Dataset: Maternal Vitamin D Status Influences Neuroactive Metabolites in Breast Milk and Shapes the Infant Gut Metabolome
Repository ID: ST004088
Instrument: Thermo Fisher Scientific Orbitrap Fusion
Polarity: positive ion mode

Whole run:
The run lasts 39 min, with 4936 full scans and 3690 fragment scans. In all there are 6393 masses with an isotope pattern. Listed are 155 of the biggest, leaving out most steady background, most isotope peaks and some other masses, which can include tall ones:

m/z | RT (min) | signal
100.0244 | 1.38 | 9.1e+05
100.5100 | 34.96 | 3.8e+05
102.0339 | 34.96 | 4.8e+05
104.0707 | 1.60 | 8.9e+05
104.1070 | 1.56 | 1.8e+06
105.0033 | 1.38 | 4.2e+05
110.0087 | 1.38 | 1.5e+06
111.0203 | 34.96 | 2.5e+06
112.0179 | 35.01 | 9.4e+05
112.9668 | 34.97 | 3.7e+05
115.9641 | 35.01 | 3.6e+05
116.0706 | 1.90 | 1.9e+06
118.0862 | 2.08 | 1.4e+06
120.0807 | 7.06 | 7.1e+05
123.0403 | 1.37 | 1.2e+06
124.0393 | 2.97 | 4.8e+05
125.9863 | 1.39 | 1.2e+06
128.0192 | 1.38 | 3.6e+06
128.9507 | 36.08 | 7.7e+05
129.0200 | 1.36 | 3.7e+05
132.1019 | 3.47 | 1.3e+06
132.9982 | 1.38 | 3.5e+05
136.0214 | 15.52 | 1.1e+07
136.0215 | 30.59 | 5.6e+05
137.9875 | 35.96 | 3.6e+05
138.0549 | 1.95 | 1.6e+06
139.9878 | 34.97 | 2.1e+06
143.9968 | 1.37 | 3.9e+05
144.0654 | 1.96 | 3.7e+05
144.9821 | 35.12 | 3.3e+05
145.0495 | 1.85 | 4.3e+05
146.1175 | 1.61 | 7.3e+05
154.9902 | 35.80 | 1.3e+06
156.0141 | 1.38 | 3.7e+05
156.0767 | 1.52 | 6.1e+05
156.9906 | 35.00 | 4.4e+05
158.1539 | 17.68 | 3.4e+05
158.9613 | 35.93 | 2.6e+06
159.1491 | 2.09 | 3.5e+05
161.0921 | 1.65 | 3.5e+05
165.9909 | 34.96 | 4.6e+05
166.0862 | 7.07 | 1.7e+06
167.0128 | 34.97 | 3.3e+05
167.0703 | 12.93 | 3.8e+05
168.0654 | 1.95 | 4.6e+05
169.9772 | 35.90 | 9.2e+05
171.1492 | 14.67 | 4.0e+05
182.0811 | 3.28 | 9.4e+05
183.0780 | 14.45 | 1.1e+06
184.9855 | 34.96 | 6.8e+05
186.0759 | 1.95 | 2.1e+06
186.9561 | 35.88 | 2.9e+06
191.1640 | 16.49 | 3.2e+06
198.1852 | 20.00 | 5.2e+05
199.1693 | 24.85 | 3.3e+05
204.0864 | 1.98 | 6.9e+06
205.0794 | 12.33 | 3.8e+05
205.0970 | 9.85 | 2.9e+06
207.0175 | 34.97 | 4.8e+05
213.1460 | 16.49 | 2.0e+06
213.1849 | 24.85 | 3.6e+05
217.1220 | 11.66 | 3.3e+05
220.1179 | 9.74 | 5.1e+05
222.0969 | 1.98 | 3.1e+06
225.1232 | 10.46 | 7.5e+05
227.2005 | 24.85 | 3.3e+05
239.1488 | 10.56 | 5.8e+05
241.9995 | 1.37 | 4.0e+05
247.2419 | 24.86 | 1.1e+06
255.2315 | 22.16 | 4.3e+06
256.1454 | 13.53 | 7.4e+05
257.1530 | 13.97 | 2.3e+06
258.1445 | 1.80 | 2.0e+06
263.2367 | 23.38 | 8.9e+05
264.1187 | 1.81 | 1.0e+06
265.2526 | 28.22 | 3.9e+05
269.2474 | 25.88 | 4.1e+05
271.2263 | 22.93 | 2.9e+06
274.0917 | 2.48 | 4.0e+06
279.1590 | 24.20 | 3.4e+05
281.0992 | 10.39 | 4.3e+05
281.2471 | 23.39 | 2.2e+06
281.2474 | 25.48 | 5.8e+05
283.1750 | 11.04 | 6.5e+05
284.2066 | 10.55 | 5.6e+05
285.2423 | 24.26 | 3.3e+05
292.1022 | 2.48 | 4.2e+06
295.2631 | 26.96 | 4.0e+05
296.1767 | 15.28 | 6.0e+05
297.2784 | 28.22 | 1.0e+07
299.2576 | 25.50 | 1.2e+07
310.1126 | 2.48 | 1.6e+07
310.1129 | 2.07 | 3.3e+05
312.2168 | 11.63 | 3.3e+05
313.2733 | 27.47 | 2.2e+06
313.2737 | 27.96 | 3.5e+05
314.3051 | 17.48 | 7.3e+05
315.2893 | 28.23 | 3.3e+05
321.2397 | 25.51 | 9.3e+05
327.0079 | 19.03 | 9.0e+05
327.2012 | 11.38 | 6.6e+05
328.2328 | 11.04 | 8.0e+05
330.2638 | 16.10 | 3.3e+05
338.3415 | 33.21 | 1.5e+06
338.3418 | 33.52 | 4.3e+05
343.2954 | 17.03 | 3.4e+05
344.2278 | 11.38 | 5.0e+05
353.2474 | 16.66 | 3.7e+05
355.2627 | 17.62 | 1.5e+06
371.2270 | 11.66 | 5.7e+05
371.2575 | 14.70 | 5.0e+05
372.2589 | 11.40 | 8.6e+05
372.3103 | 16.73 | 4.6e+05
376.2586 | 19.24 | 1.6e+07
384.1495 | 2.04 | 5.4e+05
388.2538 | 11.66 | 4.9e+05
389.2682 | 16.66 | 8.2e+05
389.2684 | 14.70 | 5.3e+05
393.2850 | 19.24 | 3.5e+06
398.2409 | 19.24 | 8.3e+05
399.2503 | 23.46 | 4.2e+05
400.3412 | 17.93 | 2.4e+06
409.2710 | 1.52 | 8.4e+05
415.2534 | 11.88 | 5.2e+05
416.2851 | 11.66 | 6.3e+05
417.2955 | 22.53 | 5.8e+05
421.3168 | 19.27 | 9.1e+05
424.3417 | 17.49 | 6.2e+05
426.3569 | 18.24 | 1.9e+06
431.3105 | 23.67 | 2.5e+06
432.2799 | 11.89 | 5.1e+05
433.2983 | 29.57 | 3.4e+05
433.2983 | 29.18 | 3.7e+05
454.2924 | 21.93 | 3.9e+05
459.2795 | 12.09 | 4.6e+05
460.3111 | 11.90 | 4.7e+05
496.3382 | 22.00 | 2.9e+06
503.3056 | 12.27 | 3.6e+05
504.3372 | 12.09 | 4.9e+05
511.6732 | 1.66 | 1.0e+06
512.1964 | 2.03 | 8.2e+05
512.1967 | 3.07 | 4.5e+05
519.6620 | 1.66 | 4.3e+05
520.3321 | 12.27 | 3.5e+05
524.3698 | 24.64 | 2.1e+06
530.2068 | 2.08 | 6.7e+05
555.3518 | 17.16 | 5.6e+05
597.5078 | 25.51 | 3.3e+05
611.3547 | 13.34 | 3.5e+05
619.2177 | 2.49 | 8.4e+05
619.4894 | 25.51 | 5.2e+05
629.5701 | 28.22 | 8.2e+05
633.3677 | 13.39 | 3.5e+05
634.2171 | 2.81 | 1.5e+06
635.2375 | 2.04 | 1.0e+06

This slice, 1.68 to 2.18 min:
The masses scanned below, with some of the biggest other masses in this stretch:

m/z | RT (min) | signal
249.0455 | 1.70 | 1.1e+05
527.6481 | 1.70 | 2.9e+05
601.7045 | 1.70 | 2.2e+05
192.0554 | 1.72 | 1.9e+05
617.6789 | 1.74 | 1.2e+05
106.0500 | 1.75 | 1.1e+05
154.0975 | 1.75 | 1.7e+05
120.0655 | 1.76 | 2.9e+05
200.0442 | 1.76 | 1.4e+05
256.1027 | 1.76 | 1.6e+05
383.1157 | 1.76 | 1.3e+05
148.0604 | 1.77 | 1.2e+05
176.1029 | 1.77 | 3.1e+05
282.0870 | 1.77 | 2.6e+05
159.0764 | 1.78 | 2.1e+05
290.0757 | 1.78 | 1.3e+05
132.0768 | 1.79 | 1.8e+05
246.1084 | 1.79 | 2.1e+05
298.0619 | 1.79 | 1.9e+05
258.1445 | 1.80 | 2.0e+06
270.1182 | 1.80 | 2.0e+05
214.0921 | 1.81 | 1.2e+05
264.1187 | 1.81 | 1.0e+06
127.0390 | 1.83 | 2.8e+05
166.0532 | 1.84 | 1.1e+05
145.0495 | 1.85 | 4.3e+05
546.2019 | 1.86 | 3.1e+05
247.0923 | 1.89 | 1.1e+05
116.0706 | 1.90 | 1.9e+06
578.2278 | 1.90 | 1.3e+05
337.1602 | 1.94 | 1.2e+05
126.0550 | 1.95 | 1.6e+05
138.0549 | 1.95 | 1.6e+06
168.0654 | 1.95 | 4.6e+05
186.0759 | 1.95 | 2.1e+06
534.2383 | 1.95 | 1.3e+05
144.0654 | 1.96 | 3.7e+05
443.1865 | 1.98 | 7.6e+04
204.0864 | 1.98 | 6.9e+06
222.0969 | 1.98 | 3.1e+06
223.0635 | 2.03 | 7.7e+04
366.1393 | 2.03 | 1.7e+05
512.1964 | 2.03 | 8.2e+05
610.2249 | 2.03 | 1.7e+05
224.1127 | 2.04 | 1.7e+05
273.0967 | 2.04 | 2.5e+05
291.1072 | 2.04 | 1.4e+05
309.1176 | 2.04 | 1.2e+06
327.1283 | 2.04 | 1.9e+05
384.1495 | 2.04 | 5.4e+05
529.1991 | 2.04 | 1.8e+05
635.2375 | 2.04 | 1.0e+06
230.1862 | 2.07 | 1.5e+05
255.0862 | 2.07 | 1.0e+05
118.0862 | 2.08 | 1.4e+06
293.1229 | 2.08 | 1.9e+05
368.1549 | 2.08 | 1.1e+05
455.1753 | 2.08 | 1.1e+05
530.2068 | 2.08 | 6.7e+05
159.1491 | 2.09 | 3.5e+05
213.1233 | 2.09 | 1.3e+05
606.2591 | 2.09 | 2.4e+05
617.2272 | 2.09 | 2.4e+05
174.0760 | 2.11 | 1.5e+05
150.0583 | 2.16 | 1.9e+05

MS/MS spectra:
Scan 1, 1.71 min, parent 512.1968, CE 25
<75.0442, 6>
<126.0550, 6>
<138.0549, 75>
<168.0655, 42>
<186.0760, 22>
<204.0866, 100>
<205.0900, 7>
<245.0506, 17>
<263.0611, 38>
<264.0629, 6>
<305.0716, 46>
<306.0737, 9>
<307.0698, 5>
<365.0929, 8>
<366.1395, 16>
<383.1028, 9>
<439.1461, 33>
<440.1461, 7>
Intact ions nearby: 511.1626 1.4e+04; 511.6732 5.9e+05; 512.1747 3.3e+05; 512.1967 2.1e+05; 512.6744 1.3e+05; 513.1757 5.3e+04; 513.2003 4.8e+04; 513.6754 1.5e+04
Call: Tentatively globo-H, CC(=O)NC1C(O)OC(CO)C(O)C1OC1OC(CO)C(O)C(O)C1OC1OC(C)C(O)C(O)C1O or a related isomer (C20H35NO15, [M+H-H2O]+). (p = 0.52) Class: Organooxygen compounds. The spectrum may be mixed.
Structure candidates for C20H35NO15 [M+H-H2O]+, most likely first: globo-H, CC(=O)NC1C(O)OC(CO)C(O)C1OC1OC(CO)C(O)C(O)C1OC1OC(C)C(O)C(O)C1O, p=15%; Glycan Le-X Trisaccharide, CC(=O)NC1C(O)OC(CO)C(OC2OC(CO)C(O)C(O)C2O)C1OC1OC(C)C(O)C(O)C1O, p=8%; Glycan Le-A Trisaccharide, CC(=O)NC1C(O)OC(CO)C(OC2OC(C)C(O)C(O)C2O)C1OC1OC(CO)C(O)C(O)C1O, p=6%; not listed, p=71%
Peak assignments: 439.1461 C17H27O13+; 366.1395 C14H24NO10+; 365.0929 C10H21O14+; 305.0716 C8H17O12+; 263.0611 C6H15O11+; 245.0506 C6H13O10+; 204.0866 C8H14NO5+; 186.0760 C8H12NO4+; 168.0655 C8H10NO3+; 138.0549 C7H8NO2+; 126.0550 C6H8NO2+; 75.0442 C3H7O2+

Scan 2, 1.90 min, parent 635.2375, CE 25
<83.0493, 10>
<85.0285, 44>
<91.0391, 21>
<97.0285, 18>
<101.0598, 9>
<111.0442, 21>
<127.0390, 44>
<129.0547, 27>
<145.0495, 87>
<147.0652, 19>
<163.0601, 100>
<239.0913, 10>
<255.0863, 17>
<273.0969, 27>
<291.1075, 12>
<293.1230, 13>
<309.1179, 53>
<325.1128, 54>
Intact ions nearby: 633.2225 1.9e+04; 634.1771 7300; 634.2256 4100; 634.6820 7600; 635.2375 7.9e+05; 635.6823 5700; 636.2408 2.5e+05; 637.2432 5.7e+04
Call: C24H43O19+; most likely C24H42O19 as [M+H]+. No structure assigned. (p = 0.78).
Peak assignments: 325.1128 C12H21O10+; 309.1179 C12H21O9+; 293.1230 C12H21O8+; 291.1075 C12H19O8+; 273.0969 C12H17O7+; 255.0863 C12H15O6+; 239.0913 C12H15O5+; 163.0601 C6H11O5+; 147.0652 C6H11O4+; 145.0495 C6H9O4+; 129.0547 C6H9O3+; 127.0390 C6H7O3+; 111.0442 C6H7O2+; 101.0598 C5H9O2+; 97.0285 C5H5O2+; 91.0391 C3H7O3+; 85.0285 C4H5O2+; 83.0493 C5H7O+

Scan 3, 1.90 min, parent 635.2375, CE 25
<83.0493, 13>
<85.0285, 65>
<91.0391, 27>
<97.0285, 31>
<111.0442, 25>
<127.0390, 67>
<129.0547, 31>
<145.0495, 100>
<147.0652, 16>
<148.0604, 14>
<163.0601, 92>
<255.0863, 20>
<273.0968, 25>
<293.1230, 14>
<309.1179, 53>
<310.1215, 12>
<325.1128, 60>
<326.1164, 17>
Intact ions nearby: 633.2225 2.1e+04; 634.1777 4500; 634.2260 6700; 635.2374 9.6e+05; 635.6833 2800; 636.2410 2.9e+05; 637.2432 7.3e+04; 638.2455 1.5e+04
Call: C24H43O19+; most likely C24H42O19 as [M+H]+. No structure assigned. (p = 0.77).
Peak assignments: 325.1128 C12H21O10+; 309.1179 C12H21O9+; 293.1230 C12H21O8+; 273.0968 C12H17O7+; 255.0863 C12H15O6+; 163.0601 C6H11O5+; 147.0652 C6H11O4+; 145.0495 C6H9O4+; 129.0547 C6H9O3+; 127.0390 C6H7O3+; 111.0442 C6H7O2+; 97.0285 C5H5O2+; 91.0391 C3H7O3+; 85.0285 C4H5O2+; 83.0493 C5H7O+

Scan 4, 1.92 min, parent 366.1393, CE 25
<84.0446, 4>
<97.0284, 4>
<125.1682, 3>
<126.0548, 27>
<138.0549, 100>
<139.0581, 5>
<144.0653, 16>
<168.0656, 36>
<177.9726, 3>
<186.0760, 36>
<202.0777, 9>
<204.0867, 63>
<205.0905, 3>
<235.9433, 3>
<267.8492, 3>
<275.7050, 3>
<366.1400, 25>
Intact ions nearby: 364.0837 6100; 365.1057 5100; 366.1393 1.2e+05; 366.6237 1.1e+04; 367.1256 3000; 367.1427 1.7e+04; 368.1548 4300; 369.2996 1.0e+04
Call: The ion is C14H24NO10+. (p = 1.00). Class: Organooxygen compounds.
Peak assignments: 366.1400 C14H24NO10+ precursor; 204.0867 C8H14NO5+; 186.0760 C8H12NO4+; 168.0656 C8H10NO3+; 144.0653 C6H10NO3+; 138.0549 C7H8NO2+; 126.0548 C6H8NO2+; 84.0446 C4H6NO+

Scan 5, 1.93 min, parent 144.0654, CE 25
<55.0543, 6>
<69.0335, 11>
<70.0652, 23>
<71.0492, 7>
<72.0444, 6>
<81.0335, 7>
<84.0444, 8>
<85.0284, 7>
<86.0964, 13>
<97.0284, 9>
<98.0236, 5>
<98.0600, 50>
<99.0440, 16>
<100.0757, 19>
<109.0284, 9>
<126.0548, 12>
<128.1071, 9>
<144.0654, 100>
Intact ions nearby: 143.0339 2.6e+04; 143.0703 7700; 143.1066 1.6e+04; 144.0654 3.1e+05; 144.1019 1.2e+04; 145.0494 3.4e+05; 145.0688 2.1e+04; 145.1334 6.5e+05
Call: The ion is C6H10NO3+. Possibly formed in the source. (p = 1.00).
Peak assignments: 144.0654 C6H10NO3+ precursor; 126.0548 C6H8NO2+; 109.0284 C6H5O2+; 100.0757 C5H10NO+; 99.0440 C5H7O2+; 98.0600 C5H8NO+; 98.0236 C4H4NO2+; 97.0284 C5H5O2+; 85.0284 C4H5O2+; 84.0444 C4H6NO+; 81.0335 C5H5O+; 72.0444 C3H6NO+; 71.0492 C4H7O+; 70.0652 C4H8N+; 69.0335 C4H5O+; 55.0543 C4H7+

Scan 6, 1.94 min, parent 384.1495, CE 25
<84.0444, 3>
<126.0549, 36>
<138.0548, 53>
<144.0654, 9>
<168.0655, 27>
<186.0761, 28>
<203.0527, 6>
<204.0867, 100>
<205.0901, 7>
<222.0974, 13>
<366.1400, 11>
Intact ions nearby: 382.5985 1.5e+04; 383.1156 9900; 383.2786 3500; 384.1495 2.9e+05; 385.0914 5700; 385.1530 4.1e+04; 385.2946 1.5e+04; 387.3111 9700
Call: [M+H]+ of C14H25NO11: Gal.beta.1-4GlcNAc, CC(=O)NC1C(O)OC(CO)C(OC2OC(CO)C(O)C(O)C2O)C1O, or an isomer much like it. (p = 0.99).
Structure candidates for C14H25NO11 [M+H]+, most likely first: Gal.beta.1-4GlcNAc, CC(=O)NC1C(O)OC(CO)C(OC2OC(CO)C(O)C(O)C2O)C1O, p=27%; Glycan Lacto-N-biose, CC(=O)NC1C(O)OC(CO)C(O)C1OC1OC(CO)C(O)C(O)C1O, p=14%; beta-Galp-(1->6)-GlcNAcp, CC(=O)NC1C(O)OC(COC2OC(CO)C(O)C(O)C2O)C(O)C1O, p=7%; beta-GalpNAc-(1->2)-Galp, CC(=O)NC1C(OC2C(O)OC(CO)C(O)C2O)OC(CO)C(O)C1O, p=3%; not listed, p=49%
Peak assignments: 366.1400 C14H24NO10+; 222.0974 C8H16NO6+; 204.0867 C8H14NO5+; 186.0761 C8H12NO4+; 168.0655 C8H10NO3+; 144.0654 C6H10NO3+; 138.0548 C7H8NO2+; 126.0549 C6H8NO2+

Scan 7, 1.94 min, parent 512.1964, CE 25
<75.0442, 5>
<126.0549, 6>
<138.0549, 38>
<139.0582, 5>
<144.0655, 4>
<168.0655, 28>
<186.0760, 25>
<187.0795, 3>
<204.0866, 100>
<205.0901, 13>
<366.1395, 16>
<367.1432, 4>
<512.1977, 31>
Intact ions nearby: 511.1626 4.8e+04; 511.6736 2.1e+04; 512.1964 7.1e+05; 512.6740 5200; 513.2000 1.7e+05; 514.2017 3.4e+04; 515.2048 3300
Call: Tentatively globo-H, CC(=O)NC1C(O)OC(CO)C(O)C1OC1OC(CO)C(O)C(O)C1OC1OC(C)C(O)C(O)C1O or a related isomer (C20H35NO15, [M+H-H2O]+). (p = 0.52).
Structure candidates for C20H35NO15 [M+H-H2O]+, most likely first: globo-H, CC(=O)NC1C(O)OC(CO)C(O)C1OC1OC(CO)C(O)C(O)C1OC1OC(C)C(O)C(O)C1O, p=16%; Glycan Le-X Trisaccharide, CC(=O)NC1C(O)OC(CO)C(OC2OC(CO)C(O)C(O)C2O)C1OC1OC(C)C(O)C(O)C1O, p=8%; Glycan Le-A Trisaccharide, CC(=O)NC1C(O)OC(CO)C(OC2OC(C)C(O)C(O)C2O)C1OC1OC(CO)C(O)C(O)C1O, p=6%; not listed, p=70%
Peak assignments: 512.1977 C20H34NO14+ precursor; 366.1395 C14H24NO10+; 204.0866 C8H14NO5+; 186.0760 C8H12NO4+; 168.0655 C8H10NO3+; 138.0549 C7H8NO2+; 126.0549 C6H8NO2+; 75.0442 C3H7O2+

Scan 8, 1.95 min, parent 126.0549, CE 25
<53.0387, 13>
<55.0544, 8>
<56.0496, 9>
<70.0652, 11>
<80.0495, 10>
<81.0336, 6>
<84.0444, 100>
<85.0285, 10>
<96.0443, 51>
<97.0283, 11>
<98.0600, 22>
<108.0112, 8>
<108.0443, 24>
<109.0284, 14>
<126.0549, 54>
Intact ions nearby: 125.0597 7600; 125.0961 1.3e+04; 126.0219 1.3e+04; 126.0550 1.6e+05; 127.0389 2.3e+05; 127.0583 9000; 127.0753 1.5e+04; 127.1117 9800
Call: Comes out with scan 4, whose fragments include this mass, so it may be a piece formed before the scan. Going by this scan only: The ion is C6H8NO2+. Possibly formed in the source. (p = 1.00).
Peak assignments: 126.0549 C6H8NO2+ precursor; 109.0284 C6H5O2+; 108.0443 C6H6NO+; 98.0600 C5H8NO+; 97.0283 C5H5O2+; 96.0443 C5H6NO+; 85.0285 C4H5O2+; 84.0444 C4H6NO+; 81.0336 C5H5O+; 80.0495 C5H6N+; 70.0652 C4H8N+; 56.0496 C3H6N+; 55.0544 C4H7+; 53.0387 C4H5+

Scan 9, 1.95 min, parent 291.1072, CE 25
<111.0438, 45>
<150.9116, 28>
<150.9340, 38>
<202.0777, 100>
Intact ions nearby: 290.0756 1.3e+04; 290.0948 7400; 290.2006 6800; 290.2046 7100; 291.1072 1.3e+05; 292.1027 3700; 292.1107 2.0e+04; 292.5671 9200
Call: Appears at about the same time as scan 2, which has this ion among its fragments, so it may be a piece broken off in the ion source. From this scan alone: Tentative composition C12H19O8+. Another ion of the same compound would help confirm this. Some main peaks are unassigned, so the spectrum may be mixed.

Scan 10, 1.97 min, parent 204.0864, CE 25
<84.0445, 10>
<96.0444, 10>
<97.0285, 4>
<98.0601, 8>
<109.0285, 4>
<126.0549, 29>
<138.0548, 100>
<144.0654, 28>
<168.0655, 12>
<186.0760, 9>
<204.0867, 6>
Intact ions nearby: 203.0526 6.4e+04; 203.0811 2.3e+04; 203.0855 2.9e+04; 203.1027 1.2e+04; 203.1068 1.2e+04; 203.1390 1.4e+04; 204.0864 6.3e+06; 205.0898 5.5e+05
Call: The ion is C8H14NO5+. (p = 1.00).
Peak assignments: 204.0867 C8H14NO5+ precursor; 186.0760 C8H12NO4+; 168.0655 C8H10NO3+; 144.0654 C6H10NO3+; 138.0548 C7H8NO2+; 126.0549 C6H8NO2+; 109.0285 C6H5O2+; 98.0601 C5H8NO+; 96.0444 C5H6NO+; 84.0445 C4H6NO+

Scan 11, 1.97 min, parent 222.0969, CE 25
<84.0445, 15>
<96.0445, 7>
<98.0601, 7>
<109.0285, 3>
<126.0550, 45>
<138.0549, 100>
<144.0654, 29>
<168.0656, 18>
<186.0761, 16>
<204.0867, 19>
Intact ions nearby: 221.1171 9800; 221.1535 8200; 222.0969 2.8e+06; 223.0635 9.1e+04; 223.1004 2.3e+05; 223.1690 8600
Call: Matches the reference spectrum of N-acetylglucosamine. Formula C8H15NO6, ion [M+H]+, structure CC(=O)NC1C(O)OC(CO)C(O)C1O. The spectrum does not separate it from N-Acetyl-D-Mannosamine (CC(O)=NC(C=O)C(O)C(O)C(O)CO).
Peak assignments: 204.0867 C8H14NO5+; 186.0761 C8H12NO4+; 168.0656 C8H10NO3+; 144.0654 C6H10NO3+; 138.0549 C7H8NO2+; 126.0550 C6H8NO2+; 109.0285 C6H5O2+; 98.0601 C5H8NO+; 96.0445 C5H6NO+; 84.0445 C4H6NO+

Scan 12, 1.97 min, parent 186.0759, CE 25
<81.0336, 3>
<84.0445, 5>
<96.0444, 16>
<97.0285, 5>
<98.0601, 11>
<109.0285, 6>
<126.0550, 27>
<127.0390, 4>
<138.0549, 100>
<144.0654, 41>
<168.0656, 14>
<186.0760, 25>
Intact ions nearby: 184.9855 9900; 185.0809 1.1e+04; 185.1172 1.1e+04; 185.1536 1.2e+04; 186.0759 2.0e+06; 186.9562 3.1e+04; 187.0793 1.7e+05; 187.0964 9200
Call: Comes out with scan 11, and the two masses fit one molecule, C8H15NO6, as [M+H]+ there and [M+H-2H2O]+ here. That would make the ion C8H12NO4+.
Peak assignments: 186.0760 C8H12NO4+ precursor; 168.0656 C8H10NO3+; 144.0654 C6H10NO3+; 138.0549 C7H8NO2+; 127.0390 C6H7O3+; 126.0550 C6H8NO2+; 109.0285 C6H5O2+; 98.0601 C5H8NO+; 97.0285 C5H5O2+; 96.0444 C5H6NO+; 84.0445 C4H6NO+

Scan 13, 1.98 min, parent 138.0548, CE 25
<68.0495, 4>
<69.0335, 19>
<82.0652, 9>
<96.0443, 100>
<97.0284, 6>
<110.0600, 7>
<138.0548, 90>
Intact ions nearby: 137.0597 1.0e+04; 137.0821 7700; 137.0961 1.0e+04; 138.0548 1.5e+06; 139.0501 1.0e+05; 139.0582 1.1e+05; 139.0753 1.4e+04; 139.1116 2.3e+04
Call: Comes out with scan 11, which has this ion among its fragments, so it may be a piece formed before the scan. Going by this scan only: The ion is C7H8NO2+. (p = 1.00).
Peak assignments: 138.0548 C7H8NO2+ precursor; 110.0600 C6H8NO+; 97.0284 C5H5O2+; 96.0443 C5H6NO+; 82.0652 C5H8N+; 69.0335 C4H5O+; 68.0495 C4H6N+

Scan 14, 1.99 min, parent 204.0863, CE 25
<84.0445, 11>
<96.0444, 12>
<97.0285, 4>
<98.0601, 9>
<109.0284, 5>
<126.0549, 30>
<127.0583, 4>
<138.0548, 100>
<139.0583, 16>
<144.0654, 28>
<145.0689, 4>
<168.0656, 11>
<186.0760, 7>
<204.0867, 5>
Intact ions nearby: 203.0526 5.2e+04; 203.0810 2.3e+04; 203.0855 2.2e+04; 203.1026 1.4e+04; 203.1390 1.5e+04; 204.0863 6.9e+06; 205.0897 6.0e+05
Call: Appears at about the same time as scan 11, and together they fit one molecule, C8H15NO6, as [M+H]+ there and [M+H-H2O]+ here. That would make the ion C8H14NO5+.
Peak assignments: 204.0867 C8H14NO5+ precursor; 186.0760 C8H12NO4+; 168.0656 C8H10NO3+; 144.0654 C6H10NO3+; 138.0548 C7H8NO2+; 126.0549 C6H8NO2+; 109.0284 C6H5O2+; 98.0601 C5H8NO+; 96.0444 C5H6NO+; 84.0445 C4H6NO+

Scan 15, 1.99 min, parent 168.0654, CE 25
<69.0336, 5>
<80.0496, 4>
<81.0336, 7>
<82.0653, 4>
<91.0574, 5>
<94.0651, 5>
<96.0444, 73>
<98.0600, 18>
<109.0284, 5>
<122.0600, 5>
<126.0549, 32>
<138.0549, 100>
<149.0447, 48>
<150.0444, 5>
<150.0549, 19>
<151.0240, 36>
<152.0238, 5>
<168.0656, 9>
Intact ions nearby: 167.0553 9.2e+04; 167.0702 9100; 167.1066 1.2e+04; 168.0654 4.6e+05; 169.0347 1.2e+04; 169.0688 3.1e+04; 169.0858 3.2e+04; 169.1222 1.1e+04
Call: Comes out with scan 11, whose fragments include this mass, so it may be a piece formed before the scan. Without that clue: The ion is C8H10NO3+. Possibly formed in the source. (p = 1.00).
Peak assignments: 168.0656 C8H10NO3+ precursor; 150.0549 C8H8NO2+; 138.0549 C7H8NO2+; 126.0549 C6H8NO2+; 122.0600 C7H8NO+; 109.0284 C6H5O2+; 98.0600 C5H8NO+; 96.0444 C5H6NO+; 94.0651 C6H8N+; 82.0653 C5H8N+; 81.0336 C5H5O+; 80.0496 C5H6N+; 69.0336 C4H5O+

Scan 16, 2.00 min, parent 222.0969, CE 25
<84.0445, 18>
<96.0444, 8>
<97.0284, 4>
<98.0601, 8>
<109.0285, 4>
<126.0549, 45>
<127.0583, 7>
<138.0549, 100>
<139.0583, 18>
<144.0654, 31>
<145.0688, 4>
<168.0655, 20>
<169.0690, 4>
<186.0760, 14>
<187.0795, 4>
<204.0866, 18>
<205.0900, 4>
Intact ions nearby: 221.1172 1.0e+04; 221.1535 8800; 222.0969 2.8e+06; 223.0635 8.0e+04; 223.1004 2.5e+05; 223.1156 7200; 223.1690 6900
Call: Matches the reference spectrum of N-acetylglucosamine. Formula C8H15NO6, ion [M+H]+, structure N(C(C)=O)C1C(O)OC(CO)C(O)C1O. Could also be N-Acetyl-D-Mannosamine (CC(O)=NC(C=O)C(O)C(O)C(O)CO).
Peak assignments: 204.0866 C8H14NO5+; 186.0760 C8H12NO4+; 168.0655 C8H10NO3+; 144.0654 C6H10NO3+; 138.0549 C7H8NO2+; 126.0549 C6H8NO2+; 109.0285 C6H5O2+; 98.0601 C5H8NO+; 97.0284 C5H5O2+; 96.0444 C5H6NO+; 84.0445 C4H6NO+

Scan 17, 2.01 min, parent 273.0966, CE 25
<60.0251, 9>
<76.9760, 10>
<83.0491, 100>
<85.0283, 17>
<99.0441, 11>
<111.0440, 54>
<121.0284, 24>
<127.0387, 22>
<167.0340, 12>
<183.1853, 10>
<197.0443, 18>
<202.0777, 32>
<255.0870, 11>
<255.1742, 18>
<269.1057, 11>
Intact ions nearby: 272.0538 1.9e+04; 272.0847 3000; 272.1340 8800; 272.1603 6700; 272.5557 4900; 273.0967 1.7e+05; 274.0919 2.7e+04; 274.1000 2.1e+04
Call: Elutes with scan 2, whose fragments include this mass, so it may be a piece formed before the scan. Going by this scan only: The ion is C12H17O7+. (p = 0.91).
Peak assignments: 255.0870 C12H15O6+; 197.0443 C9H9O5+; 167.0340 C8H7O4+; 127.0387 C6H7O3+; 121.0284 C7H5O2+; 111.0440 C6H7O2+; 99.0441 C5H7O2+; 85.0283 C4H5O2+; 83.0491 C5H7O+

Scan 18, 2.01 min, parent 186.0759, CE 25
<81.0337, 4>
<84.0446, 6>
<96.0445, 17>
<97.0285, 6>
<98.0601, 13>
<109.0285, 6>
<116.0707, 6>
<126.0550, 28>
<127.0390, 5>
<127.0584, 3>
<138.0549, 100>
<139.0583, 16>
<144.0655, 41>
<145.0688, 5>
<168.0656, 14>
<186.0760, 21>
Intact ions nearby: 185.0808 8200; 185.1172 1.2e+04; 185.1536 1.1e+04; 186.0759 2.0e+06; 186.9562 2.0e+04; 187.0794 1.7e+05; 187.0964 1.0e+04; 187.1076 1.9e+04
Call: Elutes with scan 11, and together they fit one molecule, C8H15NO6, as [M+H]+ there and [M+H-2H2O]+ here. So this ion is probably C8H12NO4+.
Peak assignments: 186.0760 C8H12NO4+ precursor; 168.0656 C8H10NO3+; 144.0655 C6H10NO3+; 138.0549 C7H8NO2+; 127.0390 C6H7O3+; 126.0550 C6H8NO2+; 116.0707 C5H10NO2+; 109.0285 C6H5O2+; 98.0601 C5H8NO+; 97.0285 C5H5O2+; 96.0445 C5H6NO+; 84.0446 C4H6NO+

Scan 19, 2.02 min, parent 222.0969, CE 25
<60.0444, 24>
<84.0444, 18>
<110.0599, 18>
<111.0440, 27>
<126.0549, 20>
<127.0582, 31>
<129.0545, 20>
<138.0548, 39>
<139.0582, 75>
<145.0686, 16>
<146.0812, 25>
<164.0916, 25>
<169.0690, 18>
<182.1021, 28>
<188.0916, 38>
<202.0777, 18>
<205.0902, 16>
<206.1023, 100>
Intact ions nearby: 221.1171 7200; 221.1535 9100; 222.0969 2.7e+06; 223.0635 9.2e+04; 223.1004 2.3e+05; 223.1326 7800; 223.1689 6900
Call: C8H16NO6+; most likely C8H15NO6 as [M+H]+. No structure assigned.

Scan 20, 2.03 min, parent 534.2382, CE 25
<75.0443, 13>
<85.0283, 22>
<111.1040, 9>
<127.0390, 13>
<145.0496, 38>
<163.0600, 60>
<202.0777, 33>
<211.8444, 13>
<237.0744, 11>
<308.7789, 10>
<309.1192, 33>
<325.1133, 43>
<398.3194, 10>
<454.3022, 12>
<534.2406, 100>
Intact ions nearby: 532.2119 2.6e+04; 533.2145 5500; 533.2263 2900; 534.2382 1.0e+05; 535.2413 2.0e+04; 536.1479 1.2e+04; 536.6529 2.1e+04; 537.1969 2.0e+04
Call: By mass alone: 145.0496 C6H9O4+, 127.0390 C6H7O3+, 85.0283 C4H5O2+, 75.0443 C3H7O2+.

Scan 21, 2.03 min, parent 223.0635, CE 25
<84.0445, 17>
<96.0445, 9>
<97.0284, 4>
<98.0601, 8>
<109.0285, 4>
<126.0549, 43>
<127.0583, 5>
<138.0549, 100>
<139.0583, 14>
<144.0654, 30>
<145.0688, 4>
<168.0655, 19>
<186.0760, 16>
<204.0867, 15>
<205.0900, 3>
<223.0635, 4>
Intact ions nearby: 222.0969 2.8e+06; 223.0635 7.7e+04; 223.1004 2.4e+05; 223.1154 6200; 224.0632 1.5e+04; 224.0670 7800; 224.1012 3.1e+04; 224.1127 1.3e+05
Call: By mass alone: 144.0654 C6H10NO3+, 96.0445 C5H6NO+, 84.0445 C4H6NO+. Commonly read as 84.0445 (glutamate or glutamine fragment), though other structures fit. The spectrum may be mixed.

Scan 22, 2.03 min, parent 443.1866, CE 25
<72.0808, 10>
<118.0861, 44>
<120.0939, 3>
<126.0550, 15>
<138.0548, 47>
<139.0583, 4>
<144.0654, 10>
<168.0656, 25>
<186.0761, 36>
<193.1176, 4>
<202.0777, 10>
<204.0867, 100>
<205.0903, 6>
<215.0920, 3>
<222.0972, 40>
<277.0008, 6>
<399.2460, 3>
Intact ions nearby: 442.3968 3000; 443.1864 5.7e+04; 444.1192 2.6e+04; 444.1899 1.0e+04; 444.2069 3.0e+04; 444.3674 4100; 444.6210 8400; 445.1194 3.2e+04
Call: Elutes with scan 11, and together they fit one molecule, C8H15NO6, as [M+H]+ there and [2M+H]+ here. So this ion is probably C16H31N2O12+.
Peak assignments: 222.0972 C8H16NO6+; 204.0867 C8H14NO5+; 186.0761 C8H12NO4+; 168.0656 C8H10NO3+; 144.0654 C6H10NO3+; 138.0548 C7H8NO2+; 126.0550 C6H8NO2+; 118.0861 C5H12NO2+; 72.0808 C4H10N+

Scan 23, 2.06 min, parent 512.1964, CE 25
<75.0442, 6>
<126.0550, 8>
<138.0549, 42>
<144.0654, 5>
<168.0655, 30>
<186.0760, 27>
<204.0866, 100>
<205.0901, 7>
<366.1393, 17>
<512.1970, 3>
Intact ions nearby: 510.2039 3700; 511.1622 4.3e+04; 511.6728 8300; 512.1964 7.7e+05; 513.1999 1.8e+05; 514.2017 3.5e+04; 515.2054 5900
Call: Tentatively globo-H, CC(=O)NC1C(O)OC(CO)C(O)C1OC1OC(CO)C(O)C(O)C1OC1OC(C)C(O)C(O)C1O or a related isomer (C20H35NO15, [M+H-H2O]+). (p = 0.52). Class: Organooxygen compounds.
Structure candidates for C20H35NO15 [M+H-H2O]+, most likely first: globo-H, CC(=O)NC1C(O)OC(CO)C(O)C1OC1OC(CO)C(O)C(O)C1OC1OC(C)C(O)C(O)C1O, p=16%; Glycan Le-X Trisaccharide, CC(=O)NC1C(O)OC(CO)C(OC2OC(CO)C(O)C(O)C2O)C1OC1OC(C)C(O)C(O)C1O, p=8%; Glycan Le-A Trisaccharide, CC(=O)NC1C(O)OC(CO)C(OC2OC(C)C(O)C(O)C2O)C1OC1OC(CO)C(O)C(O)C1O, p=6%; not listed, p=70%
Peak assignments: 512.1970 C20H34NO14+ precursor; 366.1393 C14H24NO10+; 204.0866 C8H14NO5+; 186.0760 C8H12NO4+; 168.0655 C8H10NO3+; 144.0654 C6H10NO3+; 138.0549 C7H8NO2+; 126.0550 C6H8NO2+; 75.0442 C3H7O2+

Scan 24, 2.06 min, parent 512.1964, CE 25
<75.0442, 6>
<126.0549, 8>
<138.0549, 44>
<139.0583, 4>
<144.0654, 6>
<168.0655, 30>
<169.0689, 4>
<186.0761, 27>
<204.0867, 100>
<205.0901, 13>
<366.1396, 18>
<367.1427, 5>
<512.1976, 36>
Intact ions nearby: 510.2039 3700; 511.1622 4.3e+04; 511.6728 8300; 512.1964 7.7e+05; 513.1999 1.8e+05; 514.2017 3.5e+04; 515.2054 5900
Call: Tentatively globo-H, CC(=O)NC1C(O)OC(CO)C(O)C1OC1OC(CO)C(O)C(O)C1OC1OC(C)C(O)C(O)C1O or a related isomer (C20H35NO15, [M+H-H2O]+). (p = 0.52). Class: Organooxygen compounds.
Structure candidates for C20H35NO15 [M+H-H2O]+, most likely first: globo-H, CC(=O)NC1C(O)OC(CO)C(O)C1OC1OC(CO)C(O)C(O)C1OC1OC(C)C(O)C(O)C1O, p=16%; Glycan Le-X Trisaccharide, CC(=O)NC1C(O)OC(CO)C(OC2OC(CO)C(O)C(O)C2O)C1OC1OC(C)C(O)C(O)C1O, p=8%; Glycan Le-A Trisaccharide, CC(=O)NC1C(O)OC(CO)C(OC2OC(C)C(O)C(O)C2O)C1OC1OC(CO)C(O)C(O)C1O, p=6%; not listed, p=70%
Peak assignments: 512.1976 C20H34NO14+ precursor; 366.1396 C14H24NO10+; 204.0867 C8H14NO5+; 186.0761 C8H12NO4+; 168.0655 C8H10NO3+; 144.0654 C6H10NO3+; 138.0549 C7H8NO2+; 126.0549 C6H8NO2+; 75.0442 C3H7O2+

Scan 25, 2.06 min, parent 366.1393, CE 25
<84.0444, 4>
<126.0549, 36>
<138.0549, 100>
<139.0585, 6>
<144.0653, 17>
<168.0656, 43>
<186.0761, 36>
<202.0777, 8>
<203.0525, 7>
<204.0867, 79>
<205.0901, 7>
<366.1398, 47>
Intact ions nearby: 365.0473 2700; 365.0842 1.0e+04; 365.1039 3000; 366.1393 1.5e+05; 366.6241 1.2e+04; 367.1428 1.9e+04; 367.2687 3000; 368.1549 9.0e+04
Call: Elutes with scan 6, and together they fit one molecule, C14H25NO11, as [M+H]+ there and [M+H-H2O]+ here. So this ion is probably C14H24NO10+.
Peak assignments: 366.1398 C14H24NO10+ precursor; 204.0867 C8H14NO5+; 186.0761 C8H12NO4+; 168.0656 C8H10NO3+; 144.0653 C6H10NO3+; 138.0549 C7H8NO2+; 126.0549 C6H8NO2+

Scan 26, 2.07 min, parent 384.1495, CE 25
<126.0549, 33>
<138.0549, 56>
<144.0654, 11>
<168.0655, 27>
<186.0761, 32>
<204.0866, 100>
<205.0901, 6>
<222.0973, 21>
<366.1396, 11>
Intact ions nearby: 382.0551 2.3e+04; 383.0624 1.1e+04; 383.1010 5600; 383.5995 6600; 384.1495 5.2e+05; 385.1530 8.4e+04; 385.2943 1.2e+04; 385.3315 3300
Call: [M+H]+ of C14H25NO11: Gal.beta.1-4GlcNAc, CC(=O)NC1C(O)OC(CO)C(OC2OC(CO)C(O)C(O)C2O)C1O, or an isomer much like it. (p = 1.00). Class: Organooxygen compounds.
Structure candidates for C14H25NO11 [M+H]+, most likely first: Gal.beta.1-4GlcNAc, CC(=O)NC1C(O)OC(CO)C(OC2OC(CO)C(O)C(O)C2O)C1O, p=28%; Glycan Lacto-N-biose, CC(=O)NC1C(O)OC(CO)C(O)C1OC1OC(CO)C(O)C(O)C1O, p=14%; beta-Galp-(1->6)-GlcNAcp, CC(=O)NC1C(O)OC(COC2OC(CO)C(O)C(O)C2O)C(O)C1O, p=7%; beta-GalpNAc-(1->2)-Galp, CC(=O)NC1C(OC2C(O)OC(CO)C(O)C2O)OC(CO)C(O)C1O, p=3%; not listed, p=48%
Peak assignments: 366.1396 C14H24NO10+; 222.0973 C8H16NO6+; 204.0866 C8H14NO5+; 186.0761 C8H12NO4+; 168.0655 C8H10NO3+; 144.0654 C6H10NO3+; 138.0549 C7H8NO2+; 126.0549 C6H8NO2+

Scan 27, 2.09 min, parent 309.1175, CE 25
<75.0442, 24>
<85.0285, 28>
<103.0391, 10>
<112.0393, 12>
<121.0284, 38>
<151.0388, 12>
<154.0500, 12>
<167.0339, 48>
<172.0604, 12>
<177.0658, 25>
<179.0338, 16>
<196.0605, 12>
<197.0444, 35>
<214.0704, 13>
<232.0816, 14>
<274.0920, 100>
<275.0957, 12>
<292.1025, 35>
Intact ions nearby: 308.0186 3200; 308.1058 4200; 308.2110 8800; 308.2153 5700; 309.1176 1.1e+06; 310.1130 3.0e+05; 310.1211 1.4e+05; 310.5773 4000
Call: Comes out with scan 2, which has this ion among its fragments, so it may be a piece broken off in the ion source. From this scan alone: Tentative composition C12H21O9+. Some main peaks are unassigned, so the spectrum may be mixed.

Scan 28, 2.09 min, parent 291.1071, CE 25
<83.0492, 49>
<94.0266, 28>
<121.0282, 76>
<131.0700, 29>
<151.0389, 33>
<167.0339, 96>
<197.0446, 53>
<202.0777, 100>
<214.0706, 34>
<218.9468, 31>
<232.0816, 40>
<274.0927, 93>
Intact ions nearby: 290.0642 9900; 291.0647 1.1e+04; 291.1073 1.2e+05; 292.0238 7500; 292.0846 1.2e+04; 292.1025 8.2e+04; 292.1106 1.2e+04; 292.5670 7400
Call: Appears at about the same time as scan 2, whose fragments include this mass, so it may be a piece broken off in the ion source. Going by this scan only: Tentative composition C12H19O8+. Some main peaks are unassigned, so the spectrum may be mixed.

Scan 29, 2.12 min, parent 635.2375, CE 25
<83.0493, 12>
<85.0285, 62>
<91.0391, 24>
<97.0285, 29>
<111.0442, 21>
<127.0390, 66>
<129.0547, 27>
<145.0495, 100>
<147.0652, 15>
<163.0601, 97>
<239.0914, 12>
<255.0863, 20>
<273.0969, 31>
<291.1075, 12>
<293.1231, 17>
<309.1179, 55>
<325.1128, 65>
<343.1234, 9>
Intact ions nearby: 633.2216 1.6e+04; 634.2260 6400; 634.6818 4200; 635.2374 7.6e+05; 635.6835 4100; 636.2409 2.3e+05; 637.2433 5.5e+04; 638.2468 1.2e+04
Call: C24H43O19+; most likely C24H42O19 as [M+H]+. No structure assigned. (p = 0.78).
Peak assignments: 343.1234 C12H23O11+; 325.1128 C12H21O10+; 309.1179 C12H21O9+; 293.1231 C12H21O8+; 291.1075 C12H19O8+; 273.0969 C12H17O7+; 255.0863 C12H15O6+; 239.0914 C12H15O5+; 163.0601 C6H11O5+; 147.0652 C6H11O4+; 145.0495 C6H9O4+; 129.0547 C6H9O3+; 127.0390 C6H7O3+; 111.0442 C6H7O2+; 97.0285 C5H5O2+; 91.0391 C3H7O3+; 85.0285 C4H5O2+; 83.0493 C5H7O+

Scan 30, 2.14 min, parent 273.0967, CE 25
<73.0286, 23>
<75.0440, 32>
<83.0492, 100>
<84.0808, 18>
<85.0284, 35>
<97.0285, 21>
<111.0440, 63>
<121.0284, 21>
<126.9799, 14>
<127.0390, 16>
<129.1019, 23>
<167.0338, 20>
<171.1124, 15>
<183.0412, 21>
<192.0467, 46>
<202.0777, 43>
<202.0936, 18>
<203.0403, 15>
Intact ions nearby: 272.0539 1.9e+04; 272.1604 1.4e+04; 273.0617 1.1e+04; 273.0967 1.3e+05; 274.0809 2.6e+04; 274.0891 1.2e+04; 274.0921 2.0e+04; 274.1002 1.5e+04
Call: This mass peaks at the same time as that of scan 2, which has this ion among its fragments, so it may be a piece broken off in the ion source. Going by this scan only: Losses from the precursor: C6H10O4 to 127.0390, C6H10O5 to 111.0440. By mass alone: 127.0390 C6H7O3+, 111.0440 C6H7O2+, 97.0285 C5H5O2+, 85.0284 C4H5O2+, 84.0808 C5H10N+, 83.0492 C5H7O+, 75.0440 C3H7O2+, 73.0286 C3H5O2+. Commonly read as 84.0808 (lysine or pipecolate immonium), though other structures fit.

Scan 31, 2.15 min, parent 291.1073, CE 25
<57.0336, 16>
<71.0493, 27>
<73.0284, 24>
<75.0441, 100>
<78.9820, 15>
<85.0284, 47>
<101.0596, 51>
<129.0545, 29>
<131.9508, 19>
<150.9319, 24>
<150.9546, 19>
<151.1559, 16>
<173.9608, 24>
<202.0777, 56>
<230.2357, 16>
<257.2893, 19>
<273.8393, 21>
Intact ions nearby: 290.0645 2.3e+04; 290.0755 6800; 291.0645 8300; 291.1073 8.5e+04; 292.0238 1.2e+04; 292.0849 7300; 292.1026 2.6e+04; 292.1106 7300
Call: This mass peaks at the same time as that of scan 2, whose fragments include this mass, so it may be a piece formed before the scan. Without that clue: Tentative composition C12H19O8+. (p = 0.89).
Structure candidates, most likely first: Neohesperidose, CC1OC(OC2C(O)OC(CO)C(O)C2O)C(O)C(O)C1O as [M+H-2H2O]+, p=9%; C=CC(=O)OC(CO)(CO)C(CO)(CO)OC(=O)C=C as [M+H]+, p=4%; not listed, p=87%
Peak assignments: 129.0545 C6H9O3+; 101.0596 C5H9O2+; 85.0284 C4H5O2+; 75.0441 C3H7O2+; 73.0284 C3H5O2+; 71.0493 C4H7O+; 57.0336 C3H5O+

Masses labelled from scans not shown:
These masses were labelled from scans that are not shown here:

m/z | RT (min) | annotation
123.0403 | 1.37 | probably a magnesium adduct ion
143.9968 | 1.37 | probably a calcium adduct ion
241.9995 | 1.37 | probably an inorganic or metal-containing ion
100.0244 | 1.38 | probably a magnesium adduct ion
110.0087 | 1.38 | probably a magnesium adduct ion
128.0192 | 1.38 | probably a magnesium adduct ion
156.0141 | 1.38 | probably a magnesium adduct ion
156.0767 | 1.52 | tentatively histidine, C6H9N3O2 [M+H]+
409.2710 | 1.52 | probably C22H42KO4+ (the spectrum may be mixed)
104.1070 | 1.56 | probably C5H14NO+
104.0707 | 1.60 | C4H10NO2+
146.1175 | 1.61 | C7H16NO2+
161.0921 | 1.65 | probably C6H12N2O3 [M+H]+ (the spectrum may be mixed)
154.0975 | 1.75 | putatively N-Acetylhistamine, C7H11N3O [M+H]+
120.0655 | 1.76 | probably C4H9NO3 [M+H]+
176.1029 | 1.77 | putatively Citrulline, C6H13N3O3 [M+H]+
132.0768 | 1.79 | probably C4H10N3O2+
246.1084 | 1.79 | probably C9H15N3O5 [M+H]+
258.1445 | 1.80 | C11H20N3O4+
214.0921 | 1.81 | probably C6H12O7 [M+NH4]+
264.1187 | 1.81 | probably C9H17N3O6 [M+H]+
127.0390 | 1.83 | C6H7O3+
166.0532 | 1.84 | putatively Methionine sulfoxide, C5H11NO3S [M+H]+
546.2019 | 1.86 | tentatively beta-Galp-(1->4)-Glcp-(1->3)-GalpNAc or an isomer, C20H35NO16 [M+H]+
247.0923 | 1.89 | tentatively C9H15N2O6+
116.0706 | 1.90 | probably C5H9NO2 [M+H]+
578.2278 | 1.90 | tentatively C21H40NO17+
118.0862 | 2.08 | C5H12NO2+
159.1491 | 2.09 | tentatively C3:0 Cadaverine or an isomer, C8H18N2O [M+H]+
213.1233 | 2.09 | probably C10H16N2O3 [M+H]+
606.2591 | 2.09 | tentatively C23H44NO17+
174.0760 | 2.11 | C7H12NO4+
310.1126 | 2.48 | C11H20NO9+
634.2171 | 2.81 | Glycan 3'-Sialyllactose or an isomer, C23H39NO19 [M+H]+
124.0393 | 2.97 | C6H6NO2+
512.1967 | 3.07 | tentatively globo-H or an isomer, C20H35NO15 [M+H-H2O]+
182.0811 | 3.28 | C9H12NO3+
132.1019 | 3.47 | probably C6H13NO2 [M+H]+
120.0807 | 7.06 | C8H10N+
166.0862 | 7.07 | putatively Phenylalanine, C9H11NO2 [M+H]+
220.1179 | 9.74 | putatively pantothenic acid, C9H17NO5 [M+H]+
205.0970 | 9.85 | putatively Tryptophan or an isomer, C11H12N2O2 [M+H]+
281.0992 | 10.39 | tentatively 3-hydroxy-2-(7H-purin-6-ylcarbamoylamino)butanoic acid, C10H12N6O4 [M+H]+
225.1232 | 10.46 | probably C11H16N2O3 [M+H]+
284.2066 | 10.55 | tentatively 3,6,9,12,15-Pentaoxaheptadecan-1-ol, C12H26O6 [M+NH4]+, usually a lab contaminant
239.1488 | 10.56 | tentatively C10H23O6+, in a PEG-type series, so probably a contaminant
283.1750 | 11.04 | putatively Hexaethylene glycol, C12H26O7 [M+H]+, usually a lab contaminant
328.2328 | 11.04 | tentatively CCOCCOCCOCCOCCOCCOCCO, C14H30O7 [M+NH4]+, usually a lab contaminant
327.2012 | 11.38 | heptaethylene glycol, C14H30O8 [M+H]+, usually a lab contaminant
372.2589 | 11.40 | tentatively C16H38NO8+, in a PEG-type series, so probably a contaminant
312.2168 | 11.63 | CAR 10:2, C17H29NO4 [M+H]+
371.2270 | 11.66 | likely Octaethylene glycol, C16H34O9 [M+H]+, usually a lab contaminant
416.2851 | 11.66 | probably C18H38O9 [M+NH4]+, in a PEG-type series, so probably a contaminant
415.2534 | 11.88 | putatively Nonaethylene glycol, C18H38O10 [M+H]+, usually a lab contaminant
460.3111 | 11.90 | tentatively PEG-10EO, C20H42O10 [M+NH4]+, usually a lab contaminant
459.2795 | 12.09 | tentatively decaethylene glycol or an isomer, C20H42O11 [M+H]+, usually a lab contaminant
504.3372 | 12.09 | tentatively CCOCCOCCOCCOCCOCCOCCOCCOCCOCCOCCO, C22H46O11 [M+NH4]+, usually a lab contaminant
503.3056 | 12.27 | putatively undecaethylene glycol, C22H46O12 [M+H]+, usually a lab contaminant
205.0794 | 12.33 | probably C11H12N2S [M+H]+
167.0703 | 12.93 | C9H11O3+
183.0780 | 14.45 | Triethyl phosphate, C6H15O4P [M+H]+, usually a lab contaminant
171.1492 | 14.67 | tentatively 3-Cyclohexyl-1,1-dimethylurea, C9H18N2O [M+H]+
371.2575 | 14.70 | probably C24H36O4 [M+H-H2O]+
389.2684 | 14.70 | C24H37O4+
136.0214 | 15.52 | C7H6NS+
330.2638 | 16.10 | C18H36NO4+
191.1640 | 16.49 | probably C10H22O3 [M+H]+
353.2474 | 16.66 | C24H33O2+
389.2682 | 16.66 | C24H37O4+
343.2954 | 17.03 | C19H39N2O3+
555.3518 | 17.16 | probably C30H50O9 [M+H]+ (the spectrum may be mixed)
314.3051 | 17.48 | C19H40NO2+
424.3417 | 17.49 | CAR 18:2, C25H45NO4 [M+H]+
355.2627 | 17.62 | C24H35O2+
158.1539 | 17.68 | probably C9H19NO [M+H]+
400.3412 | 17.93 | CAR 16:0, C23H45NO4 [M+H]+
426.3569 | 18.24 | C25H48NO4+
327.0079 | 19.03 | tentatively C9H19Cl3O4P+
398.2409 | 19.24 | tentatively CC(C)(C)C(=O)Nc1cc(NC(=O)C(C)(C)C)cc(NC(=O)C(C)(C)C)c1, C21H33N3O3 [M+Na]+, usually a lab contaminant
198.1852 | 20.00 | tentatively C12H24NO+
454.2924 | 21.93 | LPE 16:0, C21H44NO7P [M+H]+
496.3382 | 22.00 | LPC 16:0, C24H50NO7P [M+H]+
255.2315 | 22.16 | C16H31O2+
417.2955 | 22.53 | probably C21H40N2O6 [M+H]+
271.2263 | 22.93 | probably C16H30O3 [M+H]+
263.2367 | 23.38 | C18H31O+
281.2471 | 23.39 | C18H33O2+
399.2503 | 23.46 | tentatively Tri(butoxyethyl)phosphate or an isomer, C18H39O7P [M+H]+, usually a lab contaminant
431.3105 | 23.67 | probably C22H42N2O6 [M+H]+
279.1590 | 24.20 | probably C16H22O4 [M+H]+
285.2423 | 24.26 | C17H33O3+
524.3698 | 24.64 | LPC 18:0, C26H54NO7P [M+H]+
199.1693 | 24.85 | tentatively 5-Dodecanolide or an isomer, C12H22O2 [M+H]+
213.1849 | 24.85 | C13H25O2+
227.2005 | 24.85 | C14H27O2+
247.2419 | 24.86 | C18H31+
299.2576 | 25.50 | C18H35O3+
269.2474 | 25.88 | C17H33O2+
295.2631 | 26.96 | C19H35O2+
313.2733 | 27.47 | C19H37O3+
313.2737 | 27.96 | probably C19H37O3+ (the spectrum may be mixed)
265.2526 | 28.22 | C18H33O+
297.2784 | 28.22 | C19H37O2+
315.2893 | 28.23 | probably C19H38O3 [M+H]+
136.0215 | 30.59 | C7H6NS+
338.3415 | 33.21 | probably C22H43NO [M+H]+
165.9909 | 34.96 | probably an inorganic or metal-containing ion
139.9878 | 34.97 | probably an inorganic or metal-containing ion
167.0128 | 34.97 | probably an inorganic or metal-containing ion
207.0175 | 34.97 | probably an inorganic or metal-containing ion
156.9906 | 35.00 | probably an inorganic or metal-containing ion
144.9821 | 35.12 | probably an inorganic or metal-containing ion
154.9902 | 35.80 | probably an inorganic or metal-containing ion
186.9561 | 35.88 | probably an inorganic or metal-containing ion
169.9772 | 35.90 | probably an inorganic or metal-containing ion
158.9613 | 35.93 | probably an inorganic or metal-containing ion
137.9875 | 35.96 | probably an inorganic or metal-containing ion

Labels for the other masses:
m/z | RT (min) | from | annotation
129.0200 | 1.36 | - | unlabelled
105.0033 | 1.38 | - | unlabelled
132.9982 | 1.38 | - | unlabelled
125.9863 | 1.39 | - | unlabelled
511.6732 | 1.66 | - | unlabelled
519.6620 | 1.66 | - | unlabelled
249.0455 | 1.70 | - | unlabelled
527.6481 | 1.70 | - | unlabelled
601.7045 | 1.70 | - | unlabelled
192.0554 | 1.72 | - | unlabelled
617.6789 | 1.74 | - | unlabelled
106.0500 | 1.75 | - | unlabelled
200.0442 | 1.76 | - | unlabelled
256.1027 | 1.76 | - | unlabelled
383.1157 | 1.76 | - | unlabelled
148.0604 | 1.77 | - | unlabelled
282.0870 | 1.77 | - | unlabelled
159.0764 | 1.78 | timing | probably [M+H-NH3]+ of the molecule that gives 176.1029 (putatively Citrulline)
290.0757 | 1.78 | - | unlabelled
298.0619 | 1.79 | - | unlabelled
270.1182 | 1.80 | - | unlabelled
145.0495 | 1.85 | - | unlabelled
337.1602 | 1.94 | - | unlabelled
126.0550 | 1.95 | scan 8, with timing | C6H8NO2+, probably an in-source fragment of the molecule that gives 222.0969 (putatively N-acetylglucosamine or an isomer)
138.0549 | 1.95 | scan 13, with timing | C7H8NO2+, probably an in-source fragment of the molecule that gives 222.0969 (putatively N-acetylglucosamine or an isomer)
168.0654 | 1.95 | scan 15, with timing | C8H10NO3+, probably an in-source fragment of the molecule that gives 222.0969 (putatively N-acetylglucosamine or an isomer)
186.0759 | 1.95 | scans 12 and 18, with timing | probably [M+H-2H2O]+ of the molecule that gives 222.0969 (putatively N-acetylglucosamine or an isomer)
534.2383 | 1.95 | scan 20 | unlabelled
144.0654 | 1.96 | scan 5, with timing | C6H10NO3+, probably an in-source fragment of the molecule that gives 222.0969 (putatively N-acetylglucosamine or an isomer)
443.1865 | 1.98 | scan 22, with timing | probably [2M+H]+ of the molecule that gives 222.0969 (putatively N-acetylglucosamine or an isomer)
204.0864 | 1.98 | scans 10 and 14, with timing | probably [M+H-H2O]+ of the molecule that gives 222.0969 (putatively N-acetylglucosamine or an isomer)
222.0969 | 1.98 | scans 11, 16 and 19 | putatively N-acetylglucosamine or an isomer, C8H15NO6 [M+H]+
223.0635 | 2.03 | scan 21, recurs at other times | unlabelled (perhaps background, or a peak's tail)
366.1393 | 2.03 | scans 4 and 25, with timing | probably [M+H-H2O]+ of the molecule that gives 384.1495 (Gal.beta.1-4GlcNAc or an isomer)
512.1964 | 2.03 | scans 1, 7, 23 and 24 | tentatively globo-H or an isomer, C20H35NO15 [M+H-H2O]+ (the spectrum may be mixed)
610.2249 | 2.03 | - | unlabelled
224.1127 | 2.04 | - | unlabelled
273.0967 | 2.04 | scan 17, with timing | C12H17O7+, probably an in-source fragment of the molecule that gives 635.2375 (C24H42O19)
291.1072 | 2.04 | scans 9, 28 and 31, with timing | C12H19O8+, probably an in-source fragment of the molecule that gives 635.2375 (C24H42O19)
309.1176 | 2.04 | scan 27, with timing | C12H21O9+, probably an in-source fragment of the molecule that gives 635.2375 (C24H42O19)
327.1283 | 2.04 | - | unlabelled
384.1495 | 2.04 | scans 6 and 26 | Gal.beta.1-4GlcNAc or an isomer, C14H25NO11 [M+H]+
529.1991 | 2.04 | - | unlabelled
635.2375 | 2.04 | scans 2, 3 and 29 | probably C24H42O19 [M+H]+
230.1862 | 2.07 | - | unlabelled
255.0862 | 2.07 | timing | probably an in-source fragment of the molecule that gives 635.2375 (C24H42O19)
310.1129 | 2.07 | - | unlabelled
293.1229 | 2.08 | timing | probably an in-source fragment of the molecule that gives 635.2375 (C24H42O19)
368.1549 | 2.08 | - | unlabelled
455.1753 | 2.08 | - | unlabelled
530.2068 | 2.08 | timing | probably [M+H]+ of the molecule that gives 512.1964 (tentatively globo-H or an isomer)
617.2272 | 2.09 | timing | probably [M+H-H2O]+ of the molecule that gives 635.2375 (C24H42O19)
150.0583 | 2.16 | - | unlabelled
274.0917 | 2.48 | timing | probably [M+H-2H2O]+ of the molecule that gives 310.1126 (C11H19NO9)
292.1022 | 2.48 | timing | probably [M+H-H2O]+ of the molecule that gives 310.1126 (C11H19NO9)
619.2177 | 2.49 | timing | probably [2M+H]+ of the molecule that gives 310.1126 (C11H19NO9)
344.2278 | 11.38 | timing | probably [M+NH4]+ of the molecule that gives 327.2012 (heptaethylene glycol), usually a lab contaminant
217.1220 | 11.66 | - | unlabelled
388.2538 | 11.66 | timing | probably [M+NH4]+ of the molecule that gives 371.2270 (likely Octaethylene glycol), usually a lab contaminant
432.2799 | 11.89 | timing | probably [M+NH4]+ of the molecule that gives 415.2534 (putatively Nonaethylene glycol), usually a lab contaminant
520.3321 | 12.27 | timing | probably [M+NH4]+ of the molecule that gives 503.3056 (putatively undecaethylene glycol), usually a lab contaminant
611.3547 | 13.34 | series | probably a PEG-type polymer or detergent, one of a series with steps of C2H4O
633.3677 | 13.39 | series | probably a PEG-type polymer or detergent, one of a series with steps of C2H4O
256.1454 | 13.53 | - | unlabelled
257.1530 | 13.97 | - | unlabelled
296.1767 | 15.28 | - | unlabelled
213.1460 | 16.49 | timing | probably [M+Na]+ of the molecule that gives 191.1640 (C10H22O3)
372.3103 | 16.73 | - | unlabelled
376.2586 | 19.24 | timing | probably [M+H]+ of the molecule that gives 398.2409 (C21H33N3O3), usually a lab contaminant
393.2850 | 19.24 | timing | probably [M+NH4]+ of the molecule that gives 398.2409 (C21H33N3O3), usually a lab contaminant
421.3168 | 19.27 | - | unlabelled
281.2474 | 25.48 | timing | probably [M+H-H2O]+ of the molecule that gives 299.2576 (C18H34O3)
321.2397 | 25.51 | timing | probably [M+Na]+ of the molecule that gives 299.2576 (C18H34O3)
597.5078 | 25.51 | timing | probably [2M+H]+ of the molecule that gives 299.2576 (C18H34O3)
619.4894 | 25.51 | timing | probably [2M+Na]+ of the molecule that gives 299.2576 (C18H34O3)
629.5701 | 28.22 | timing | probably [2M+H]+ of the molecule that gives 315.2893 (C19H38O3)
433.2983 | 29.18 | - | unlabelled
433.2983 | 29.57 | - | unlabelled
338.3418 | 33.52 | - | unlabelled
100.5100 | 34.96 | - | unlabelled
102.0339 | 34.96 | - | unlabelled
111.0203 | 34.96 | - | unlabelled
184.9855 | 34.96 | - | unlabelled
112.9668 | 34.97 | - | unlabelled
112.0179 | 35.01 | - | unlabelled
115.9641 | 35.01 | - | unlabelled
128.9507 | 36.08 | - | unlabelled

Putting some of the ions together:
- At 1.77 min, 2 masses probably come from one molecule, putatively Citrulline (C6H13N3O3): 176.1029 [M+H]+ and 159.0764 [M+H-NH3]+.
- At 1.98 min, 8 masses probably come from one molecule, putatively N-acetylglucosamine or an isomer (C8H15NO6): 222.0969 [M+H]+, 204.0864 [M+H-H2O]+, 186.0759 [M+H-2H2O]+, 443.1865 [2M+H]+, 126.0550 fragment, 138.0549 fragment, 144.0654 fragment and 168.0654 fragment.
- At 2.03 min, 2 masses probably come from one molecule, tentatively globo-H or an isomer (C20H35NO15): 512.1964 [M+H-H2O]+ and 530.2068 [M+H]+.
- At 2.04 min, 2 masses probably come from one molecule, Gal.beta.1-4GlcNAc or an isomer (C14H25NO11): 384.1495 [M+H]+ and 366.1393 [M+H-H2O]+.
- At 2.04 min, 7 masses probably come from one molecule, C24H42O19: 635.2375 [M+H]+, 617.2272 [M+H-H2O]+, 255.0862 fragment, 273.0967 fragment, 291.1072 fragment, 293.1229 fragment and 309.1176 fragment.
- At 2.48 min, 4 masses probably come from one molecule, C11H19NO9: 310.1126 [M+H]+, 292.1022 [M+H-H2O]+, 274.0917 [M+H-2H2O]+ and 619.2177 [2M+H]+.
- At 11.38 min, 2 masses probably come from one molecule, heptaethylene glycol (C14H30O8), usually a lab contaminant: 327.2012 [M+H]+ and 344.2278 [M+NH4]+.
- At 11.66 min, 2 masses probably come from one molecule, likely Octaethylene glycol (C16H34O9), usually a lab contaminant: 371.2270 [M+H]+ and 388.2538 [M+NH4]+.
- At 11.88 min, 2 masses probably come from one molecule, putatively Nonaethylene glycol (C18H38O10), usually a lab contaminant: 415.2534 [M+H]+ and 432.2799 [M+NH4]+.
- At 12.27 min, 2 masses probably come from one molecule, putatively undecaethylene glycol (C22H46O12), usually a lab contaminant: 503.3056 [M+H]+ and 520.3321 [M+NH4]+.
- At 16.49 min, 2 masses probably come from one molecule, C10H22O3: 191.1640 [M+H]+ and 213.1460 [M+Na]+.
- At 19.24 min, 3 masses probably come from one molecule, tentatively CC(C)(C)C(=O)Nc1cc(NC(=O)C(C)(C)C)cc(NC(=O)C(C)(C)C)c1 (C21H33N3O3), usually a lab contaminant: 398.2409 [M+Na]+, 376.2586 [M+H]+ and 393.2850 [M+NH4]+.
- At 25.50 min, 5 masses probably come from one molecule, C18H34O3: 299.2576 [M+H]+, 321.2397 [M+Na]+, 281.2474 [M+H-H2O]+, 597.5078 [2M+H]+ and 619.4894 [2M+Na]+.
- At 28.23 min, 2 masses probably come from one molecule, C19H38O3: 315.2893 [M+H]+ and 629.5701 [2M+H]+.